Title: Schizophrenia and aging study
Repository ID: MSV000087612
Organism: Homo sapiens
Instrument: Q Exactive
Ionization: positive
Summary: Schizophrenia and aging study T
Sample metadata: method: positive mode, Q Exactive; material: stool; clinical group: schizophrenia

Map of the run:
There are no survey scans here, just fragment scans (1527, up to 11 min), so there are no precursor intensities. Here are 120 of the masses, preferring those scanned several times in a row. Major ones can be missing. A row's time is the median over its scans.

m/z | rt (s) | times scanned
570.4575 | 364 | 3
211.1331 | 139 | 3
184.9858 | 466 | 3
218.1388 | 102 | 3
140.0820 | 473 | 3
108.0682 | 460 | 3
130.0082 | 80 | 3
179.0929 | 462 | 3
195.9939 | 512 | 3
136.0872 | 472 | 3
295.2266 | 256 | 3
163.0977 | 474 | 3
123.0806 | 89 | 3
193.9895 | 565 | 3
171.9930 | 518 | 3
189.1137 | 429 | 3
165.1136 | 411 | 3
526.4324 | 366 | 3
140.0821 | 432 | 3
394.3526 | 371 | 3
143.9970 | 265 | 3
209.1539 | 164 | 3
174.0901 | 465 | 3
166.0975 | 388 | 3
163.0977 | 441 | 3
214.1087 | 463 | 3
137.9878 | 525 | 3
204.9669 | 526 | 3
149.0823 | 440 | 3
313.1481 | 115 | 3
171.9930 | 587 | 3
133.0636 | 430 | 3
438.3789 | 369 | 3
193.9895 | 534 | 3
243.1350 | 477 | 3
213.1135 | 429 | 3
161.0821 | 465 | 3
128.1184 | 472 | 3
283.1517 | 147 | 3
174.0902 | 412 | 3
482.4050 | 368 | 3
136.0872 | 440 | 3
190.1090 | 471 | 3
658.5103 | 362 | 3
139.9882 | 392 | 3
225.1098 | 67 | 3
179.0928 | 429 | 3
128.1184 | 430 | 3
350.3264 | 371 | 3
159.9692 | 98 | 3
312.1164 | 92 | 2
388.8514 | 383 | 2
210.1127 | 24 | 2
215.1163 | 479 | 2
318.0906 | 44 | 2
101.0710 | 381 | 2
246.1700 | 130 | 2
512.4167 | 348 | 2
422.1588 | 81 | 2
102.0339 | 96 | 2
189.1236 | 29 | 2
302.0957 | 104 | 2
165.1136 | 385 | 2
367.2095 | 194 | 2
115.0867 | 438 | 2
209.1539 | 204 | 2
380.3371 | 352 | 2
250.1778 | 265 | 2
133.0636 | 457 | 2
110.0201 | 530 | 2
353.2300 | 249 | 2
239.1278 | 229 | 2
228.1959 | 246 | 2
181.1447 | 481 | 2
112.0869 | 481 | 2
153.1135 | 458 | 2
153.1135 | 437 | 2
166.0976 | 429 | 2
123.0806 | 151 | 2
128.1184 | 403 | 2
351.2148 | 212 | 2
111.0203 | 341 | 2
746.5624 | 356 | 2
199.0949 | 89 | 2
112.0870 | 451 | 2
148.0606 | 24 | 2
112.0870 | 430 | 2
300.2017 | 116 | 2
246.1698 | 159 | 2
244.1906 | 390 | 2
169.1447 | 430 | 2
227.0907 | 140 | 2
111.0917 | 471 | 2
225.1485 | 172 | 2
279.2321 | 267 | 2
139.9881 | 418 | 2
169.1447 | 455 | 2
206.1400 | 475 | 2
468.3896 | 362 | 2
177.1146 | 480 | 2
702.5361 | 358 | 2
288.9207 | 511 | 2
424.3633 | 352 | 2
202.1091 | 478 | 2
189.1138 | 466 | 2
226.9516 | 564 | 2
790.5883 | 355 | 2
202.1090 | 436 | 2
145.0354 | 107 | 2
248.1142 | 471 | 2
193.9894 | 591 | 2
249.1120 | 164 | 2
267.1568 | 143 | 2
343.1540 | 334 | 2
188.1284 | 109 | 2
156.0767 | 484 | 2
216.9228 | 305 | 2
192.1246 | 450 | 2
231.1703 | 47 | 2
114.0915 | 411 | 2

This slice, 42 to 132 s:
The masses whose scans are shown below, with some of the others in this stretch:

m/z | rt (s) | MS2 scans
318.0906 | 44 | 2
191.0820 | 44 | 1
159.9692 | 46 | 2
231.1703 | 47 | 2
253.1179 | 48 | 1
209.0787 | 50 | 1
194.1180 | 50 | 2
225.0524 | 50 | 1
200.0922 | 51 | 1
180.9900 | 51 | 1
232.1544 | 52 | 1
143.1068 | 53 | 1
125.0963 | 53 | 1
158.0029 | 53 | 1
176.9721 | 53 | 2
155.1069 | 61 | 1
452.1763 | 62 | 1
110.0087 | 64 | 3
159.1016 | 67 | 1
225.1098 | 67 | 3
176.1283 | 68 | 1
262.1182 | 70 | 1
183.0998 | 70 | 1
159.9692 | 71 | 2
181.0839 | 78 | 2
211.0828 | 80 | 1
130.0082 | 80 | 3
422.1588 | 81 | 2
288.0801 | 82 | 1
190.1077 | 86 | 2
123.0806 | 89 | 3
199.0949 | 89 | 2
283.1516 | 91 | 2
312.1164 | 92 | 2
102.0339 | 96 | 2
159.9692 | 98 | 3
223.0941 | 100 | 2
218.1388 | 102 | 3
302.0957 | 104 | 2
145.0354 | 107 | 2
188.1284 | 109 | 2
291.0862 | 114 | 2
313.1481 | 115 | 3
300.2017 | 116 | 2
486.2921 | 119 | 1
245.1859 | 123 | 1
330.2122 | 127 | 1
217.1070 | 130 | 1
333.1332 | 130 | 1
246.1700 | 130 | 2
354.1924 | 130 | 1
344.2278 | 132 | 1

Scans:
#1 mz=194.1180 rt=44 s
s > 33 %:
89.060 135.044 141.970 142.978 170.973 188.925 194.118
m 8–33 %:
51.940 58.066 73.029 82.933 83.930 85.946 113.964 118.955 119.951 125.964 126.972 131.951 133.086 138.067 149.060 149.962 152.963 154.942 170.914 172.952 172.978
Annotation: Ion formula C11H16NO2+; adduct and structure open. This scan alone may not settle the call. Some main peaks are unassigned, so the spectrum may be mixed.

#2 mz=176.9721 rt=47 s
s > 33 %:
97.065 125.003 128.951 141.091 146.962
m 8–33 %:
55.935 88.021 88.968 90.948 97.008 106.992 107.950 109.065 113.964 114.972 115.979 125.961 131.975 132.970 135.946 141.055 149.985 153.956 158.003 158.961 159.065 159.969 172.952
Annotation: Reads as inorganic or metal-containing ion. Estimated probability 0.80.

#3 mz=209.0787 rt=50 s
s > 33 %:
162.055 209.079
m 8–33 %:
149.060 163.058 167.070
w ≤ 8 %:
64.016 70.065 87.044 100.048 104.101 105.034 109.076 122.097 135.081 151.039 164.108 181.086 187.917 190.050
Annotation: Ion formula probably C9H14NaO4+. This ion alone may not settle the call. Some main peaks are unassigned, so the spectrum may be mixed.

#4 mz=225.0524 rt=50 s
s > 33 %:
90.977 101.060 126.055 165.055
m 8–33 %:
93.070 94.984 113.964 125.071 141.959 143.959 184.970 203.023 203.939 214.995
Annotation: Ion formula C9H14KO4+; adduct and structure open. This ion alone may not settle the call.

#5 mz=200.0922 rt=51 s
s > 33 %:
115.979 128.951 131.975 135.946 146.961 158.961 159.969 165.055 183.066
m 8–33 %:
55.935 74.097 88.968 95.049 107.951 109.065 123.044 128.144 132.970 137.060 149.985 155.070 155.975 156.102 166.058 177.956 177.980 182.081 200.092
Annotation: Ion formula probably C9H14NO4+. Some main peaks are unassigned, so the spectrum may be mixed.

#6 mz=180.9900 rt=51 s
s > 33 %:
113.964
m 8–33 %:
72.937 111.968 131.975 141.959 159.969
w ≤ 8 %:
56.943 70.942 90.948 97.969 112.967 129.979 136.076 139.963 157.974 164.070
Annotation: Reads as inorganic or metal-containing ion. Estimated probability 0.80.

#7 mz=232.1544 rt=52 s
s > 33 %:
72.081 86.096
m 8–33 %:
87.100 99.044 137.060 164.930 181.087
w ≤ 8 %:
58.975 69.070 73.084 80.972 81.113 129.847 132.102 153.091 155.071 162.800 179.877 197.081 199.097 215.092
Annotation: Ion formula C11H22NO4+; adduct and structure open. Estimated probability 0.98. Likely class: Carboxylic acids and derivatives. This scan alone may not settle the call.
Peak assignments:
155.071 C8H11O3+
153.091 C9H13O2+
137.060 C8H9O2+
132.102 C6H14NO2+
99.044 C5H7O2+
86.096 C5H12N+
72.081 C4H10N+

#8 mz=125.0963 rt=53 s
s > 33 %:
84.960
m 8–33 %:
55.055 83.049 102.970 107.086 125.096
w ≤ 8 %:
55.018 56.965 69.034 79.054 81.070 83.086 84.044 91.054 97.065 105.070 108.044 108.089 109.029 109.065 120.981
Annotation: C8H13O+; most likely C8H12O as [M+H]+. No structure assigned. Some main peaks are unassigned, so the spectrum may be mixed.

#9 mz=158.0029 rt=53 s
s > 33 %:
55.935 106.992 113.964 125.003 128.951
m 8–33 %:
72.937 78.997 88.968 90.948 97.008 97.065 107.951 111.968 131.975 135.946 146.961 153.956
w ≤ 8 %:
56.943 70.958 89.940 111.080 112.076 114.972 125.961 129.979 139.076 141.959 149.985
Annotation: Likely iron adduct ion: FeC5H10O2+. Estimated probability 0.97.

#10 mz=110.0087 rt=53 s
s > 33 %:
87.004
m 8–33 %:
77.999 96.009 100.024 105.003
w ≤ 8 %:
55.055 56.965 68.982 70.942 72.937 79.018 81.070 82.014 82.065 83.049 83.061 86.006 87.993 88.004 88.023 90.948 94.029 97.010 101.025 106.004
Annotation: Likely magnesium adduct ion: MgC3H4NO2+. Estimated probability 0.94.

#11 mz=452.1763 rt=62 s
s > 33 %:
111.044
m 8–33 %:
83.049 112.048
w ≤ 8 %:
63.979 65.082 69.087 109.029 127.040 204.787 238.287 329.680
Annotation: C18H30NO12+; most likely C18H26O12 as [M+NH4]+. No structure assigned. Estimated probability 0.95.
Peak assignments:
127.040 C6H7O3+
111.044 C6H7O2+
109.029 C6H5O2+
83.049 C5H7O+

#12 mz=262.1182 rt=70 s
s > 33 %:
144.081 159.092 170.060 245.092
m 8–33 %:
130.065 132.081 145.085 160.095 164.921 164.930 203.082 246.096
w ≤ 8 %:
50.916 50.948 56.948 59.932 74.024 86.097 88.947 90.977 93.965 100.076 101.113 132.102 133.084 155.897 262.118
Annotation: [M+H]+ of Trp-gly (C13H15N3O3); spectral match. O=C(NCC(=O)O)C(N)Cc1c[nH]c2ccccc12. Belongs to Organic acids and derivatives / Carboxylic acids and derivatives.
Peak assignments:
262.118 C13H16N3O3+ (precursor)
245.092 C13H13N2O3+ (NH3 lost)
203.082 C11H11N2O2+ (C2H5NO lost)
170.060 C11H8NO+ (C2H8N2O2 lost)
159.092 C10H11N2+ tryptophan immonium
144.081 C10H10N+
132.081 C9H10N+
130.065 C9H8N+ indolylmethyl (quinolinium)
74.024 C2H4NO2+

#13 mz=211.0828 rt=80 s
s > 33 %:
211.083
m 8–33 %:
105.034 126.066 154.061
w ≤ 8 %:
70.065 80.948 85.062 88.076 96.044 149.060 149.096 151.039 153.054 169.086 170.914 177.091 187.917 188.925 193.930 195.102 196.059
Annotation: C8H11N4O3+; most likely C8H10N4O3 as [M+H]+. No structure assigned. Estimated probability 0.97. Likely class: Imidazopyrimidines.
Chance of each structure for C8H10N4O3 [M+H]+:
1,3,7-trimethyluric acid, Cn1c(=O)c2c(nc(O)n2C)n(C)c1=O 0.41
1,7,9-trimethyl-3H-purine-2,6,8-trione, Cn1c(=O)[nH]c2c(c1=O)n(C)c(=O)n2C 0.12
1,3,9-trimethyluric acid, Cn1c(=O)c2[nH]c(=O)n(C)c2n(C)c1=O 0.10
none of these 0.37
Peak assignments:
211.083 C8H11N4O3+ (precursor)
196.059 C7H8N4O3+•
154.061 C6H8N3O2+ (C2H3NO lost)
126.066 C5H8N3O+ (C3H3NO2 lost)
96.044 C5H6NO+
70.065 C4H8N+

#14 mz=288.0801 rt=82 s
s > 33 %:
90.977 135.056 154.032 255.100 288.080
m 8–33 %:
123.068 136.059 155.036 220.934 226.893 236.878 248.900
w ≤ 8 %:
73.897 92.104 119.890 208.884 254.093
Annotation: [M+H]+ of C14H13N3O2S; a weak lead is Cc1c(CSc2nc3ccc(O)cc3[nH]2)[nH]ccc1=O or something close to it. Estimated probability 0.52.
Chance of each structure for C14H13N3O2S [M+H]+:
Cc1c(CSc2nc3ccc(O)cc3[nH]2)[nH]ccc1=O 0.43
Cc1c(O)ccnc1CSc1nc2c(O)cccc2[nH]1 (in silico) 0.07
none of these 0.50
Peak assignments:
288.080 C14H14N3O2S+ (precursor)
255.100 C14H13N3O2+•
254.093 C14H12N3O2+ (H2S lost)
154.032 C7H8NOS+
135.056 C7H7N2O+
123.068 C7H9NO+•

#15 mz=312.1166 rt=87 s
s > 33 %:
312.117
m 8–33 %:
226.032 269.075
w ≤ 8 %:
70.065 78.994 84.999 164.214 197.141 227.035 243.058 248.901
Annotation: C17H18N3OS+; most likely C17H17N3OS as [M+H]+. No structure assigned. Estimated probability 0.93. Likely class: Benzothiazepines.
Chance of each structure for C17H17N3OS [M+H]+:
6-piperazin-1-ylbenzo[b][1,4]benzothiazepin-2-ol, Oc1ccc2c(c1)Sc1ccccc1C(N1CCNCC1)=N2 0.52
6-piperazin-1-ylbenzo[b][1,4]benzothiazepin-9-ol, Oc1ccc2c(c1)Sc1ccccc1N=C2N1CCNCC1 0.05
none of these 0.43
Peak assignments:
312.117 C17H18N3OS+ (precursor)
269.075 C15H13N2OS+ (C2H5N lost)
243.058 C13H11N2OS+ (C4H7N lost)
226.032 C13H8NOS+ (C4H10N2 lost)
70.065 C4H8N+

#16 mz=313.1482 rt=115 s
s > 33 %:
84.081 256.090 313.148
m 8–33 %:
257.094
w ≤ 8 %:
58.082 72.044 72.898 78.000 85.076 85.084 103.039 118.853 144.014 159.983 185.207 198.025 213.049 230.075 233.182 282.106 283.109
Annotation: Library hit: olanzapine; C17H20N4S; [M+H]+; Cc1cc2c(s1)Nc1ccccc1N=C2N1CCN(C)CC1. Could also be Cc1cc2c(s1)=Nc1ccccc1NC=2N1CCN(C)CC1.
Peak assignments:
313.148 C17H21N4S+ (precursor)
282.106 C16H16N3S+ (CH5N lost)
256.090 C14H14N3S+ (C3H7N lost)
230.075 C12H12N3S+ (C5H9N lost)
213.049 C12H9N2S+
85.076 C4H9N2+
84.081 C5H10N+

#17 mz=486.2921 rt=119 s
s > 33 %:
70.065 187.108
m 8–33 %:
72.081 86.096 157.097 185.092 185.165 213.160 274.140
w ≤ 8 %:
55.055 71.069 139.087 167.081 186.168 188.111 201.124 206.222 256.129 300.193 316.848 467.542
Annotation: C22H40N5O7+; most likely C22H39N5O7 as [M+H]+. No structure assigned. Estimated probability 1.00. Likely class: Polypeptides.
Chance of each structure for C22H39N5O7 [M+H]+:
CC(C)CC(NC(=O)C(N)C(C)C)C(=O)NC(CO)C(=O)N1CCCC1C(=O)NC(C)C(=O)O 0.11
CCC(C)C(NC(=O)C(N)C(C)C)C(=O)NC(CO)C(=O)N1CCCC1C(=O)NC(C)C(=O)O (in silico) 0.03
none of these 0.86
Peak assignments:
274.140 C11H20N3O5+
213.160 C11H21N2O2+
187.108 C8H15N2O3+
185.165 C10H21N2O+
185.092 C8H13N2O3+
157.097 C7H13N2O2+
139.087 C7H11N2O+
86.096 C5H12N+
72.081 C4H10N+
70.065 C4H8N+

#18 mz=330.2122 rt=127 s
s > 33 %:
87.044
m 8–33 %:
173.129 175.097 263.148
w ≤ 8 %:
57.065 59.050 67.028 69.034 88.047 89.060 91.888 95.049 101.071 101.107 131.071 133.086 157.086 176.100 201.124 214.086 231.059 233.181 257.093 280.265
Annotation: Ion formula C13H32NO8+; adduct and structure open. This ion alone may not settle the call. Estimated probability 0.93.
Peak assignments:
263.148 C12H23O6+
175.097 C8H15O4+
157.086 C8H13O3+
131.071 C6H11O3+
87.044 C4H7O2+

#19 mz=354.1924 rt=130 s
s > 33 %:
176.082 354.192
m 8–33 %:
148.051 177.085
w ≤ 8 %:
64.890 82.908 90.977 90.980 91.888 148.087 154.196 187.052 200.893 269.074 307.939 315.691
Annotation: C19H24N5O2+; most likely C19H23N5O2 as [M+H]+. No structure assigned. This scan alone may not settle the call. Estimated probability 0.88.
Chance of each structure for C19H23N5O2 [M+H]+:
O=c1n(CCCN2CCN(c3cccc(O)c3)CC2)nc2ccccn12 (in silico) 0.07
O=c1n(CCCN2CCN(c3ccc(O)cc3)CC2)nc2ccccn12 (in silico) 0.03
none of these 0.90
Peak assignments:
354.192 C19H24N5O2+ (precursor)
176.082 C9H10N3O+
148.087 C8H10N3+
148.051 C7H6N3O+

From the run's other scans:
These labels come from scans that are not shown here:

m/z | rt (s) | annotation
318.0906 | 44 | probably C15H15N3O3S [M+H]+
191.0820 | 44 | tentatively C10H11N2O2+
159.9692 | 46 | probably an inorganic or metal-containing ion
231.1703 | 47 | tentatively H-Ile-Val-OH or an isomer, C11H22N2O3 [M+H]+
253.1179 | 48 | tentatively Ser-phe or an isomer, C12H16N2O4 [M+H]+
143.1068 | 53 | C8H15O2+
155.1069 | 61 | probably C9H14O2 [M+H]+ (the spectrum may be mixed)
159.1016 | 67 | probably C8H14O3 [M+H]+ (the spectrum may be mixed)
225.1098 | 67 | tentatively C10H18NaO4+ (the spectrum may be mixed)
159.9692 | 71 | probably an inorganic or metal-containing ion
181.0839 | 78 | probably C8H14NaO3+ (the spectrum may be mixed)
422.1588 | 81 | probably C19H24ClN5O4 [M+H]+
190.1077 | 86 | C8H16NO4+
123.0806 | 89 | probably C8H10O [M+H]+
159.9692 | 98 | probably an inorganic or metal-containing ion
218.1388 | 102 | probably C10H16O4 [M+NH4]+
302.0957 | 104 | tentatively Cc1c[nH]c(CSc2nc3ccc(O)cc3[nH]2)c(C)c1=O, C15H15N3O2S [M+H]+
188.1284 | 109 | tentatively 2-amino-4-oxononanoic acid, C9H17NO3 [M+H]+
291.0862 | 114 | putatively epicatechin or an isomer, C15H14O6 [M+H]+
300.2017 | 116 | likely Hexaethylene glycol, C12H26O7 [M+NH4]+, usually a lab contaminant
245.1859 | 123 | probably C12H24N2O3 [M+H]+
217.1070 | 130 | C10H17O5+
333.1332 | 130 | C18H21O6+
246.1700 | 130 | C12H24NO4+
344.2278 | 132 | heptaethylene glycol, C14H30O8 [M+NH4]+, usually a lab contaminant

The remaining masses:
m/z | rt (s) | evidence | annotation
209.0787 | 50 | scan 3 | tentatively C9H14NaO4+ (the spectrum may be mixed)
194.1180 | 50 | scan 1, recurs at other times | probably C11H16NO2+ (the spectrum may be mixed) (perhaps background, or a peak's tail)
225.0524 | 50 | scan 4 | probably C9H14KO4+
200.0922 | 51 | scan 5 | tentatively C9H14NO4+ (the spectrum may be mixed)
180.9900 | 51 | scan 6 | probably an inorganic or metal-containing ion
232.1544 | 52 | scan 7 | probably C11H22NO4+
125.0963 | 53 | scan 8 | probably C8H12O [M+H]+ (the spectrum may be mixed)
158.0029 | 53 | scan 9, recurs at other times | probably an iron adduct ion (perhaps background, or a peak's tail)
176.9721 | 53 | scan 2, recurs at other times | probably an inorganic or metal-containing ion (perhaps background, or a peak's tail)
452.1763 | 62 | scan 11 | probably C18H26O12 [M+NH4]+
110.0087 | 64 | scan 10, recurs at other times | probably a magnesium adduct ion (perhaps background, or a peak's tail)
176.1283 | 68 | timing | probably [M+NH4]+ of the molecule that gives 159.1016 (C8H14O3)
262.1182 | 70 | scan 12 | putatively Trp-gly, C13H15N3O3 [M+H]+
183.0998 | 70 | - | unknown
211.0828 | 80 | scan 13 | probably C8H10N4O3 [M+H]+
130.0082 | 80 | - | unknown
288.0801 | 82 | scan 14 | tentatively Cc1c(CSc2nc3ccc(O)cc3[nH]2)[nH]ccc1=O or an isomer, C14H13N3O2S [M+H]+
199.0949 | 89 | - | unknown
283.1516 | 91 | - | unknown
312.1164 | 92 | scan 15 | probably C17H17N3OS [M+H]+
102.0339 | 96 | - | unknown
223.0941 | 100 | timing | probably [M+Na]+ of the molecule that gives 218.1388 (C10H16O4)
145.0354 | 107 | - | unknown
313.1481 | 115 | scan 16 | putatively olanzapine or an isomer, C17H20N4S [M+H]+
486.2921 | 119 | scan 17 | probably C22H39N5O7 [M+H]+
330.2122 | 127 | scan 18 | probably C13H32NO8+
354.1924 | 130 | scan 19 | probably C19H23N5O2 [M+H]+

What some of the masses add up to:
- At 67 s, 2 masses probably come from one molecule, C8H14O3: 159.1016 [M+H]+ and 176.1283 [M+NH4]+.
- At 102 s, 2 masses probably come from one molecule, C10H16O4: 218.1388 [M+NH4]+ and 223.0941 [M+Na]+.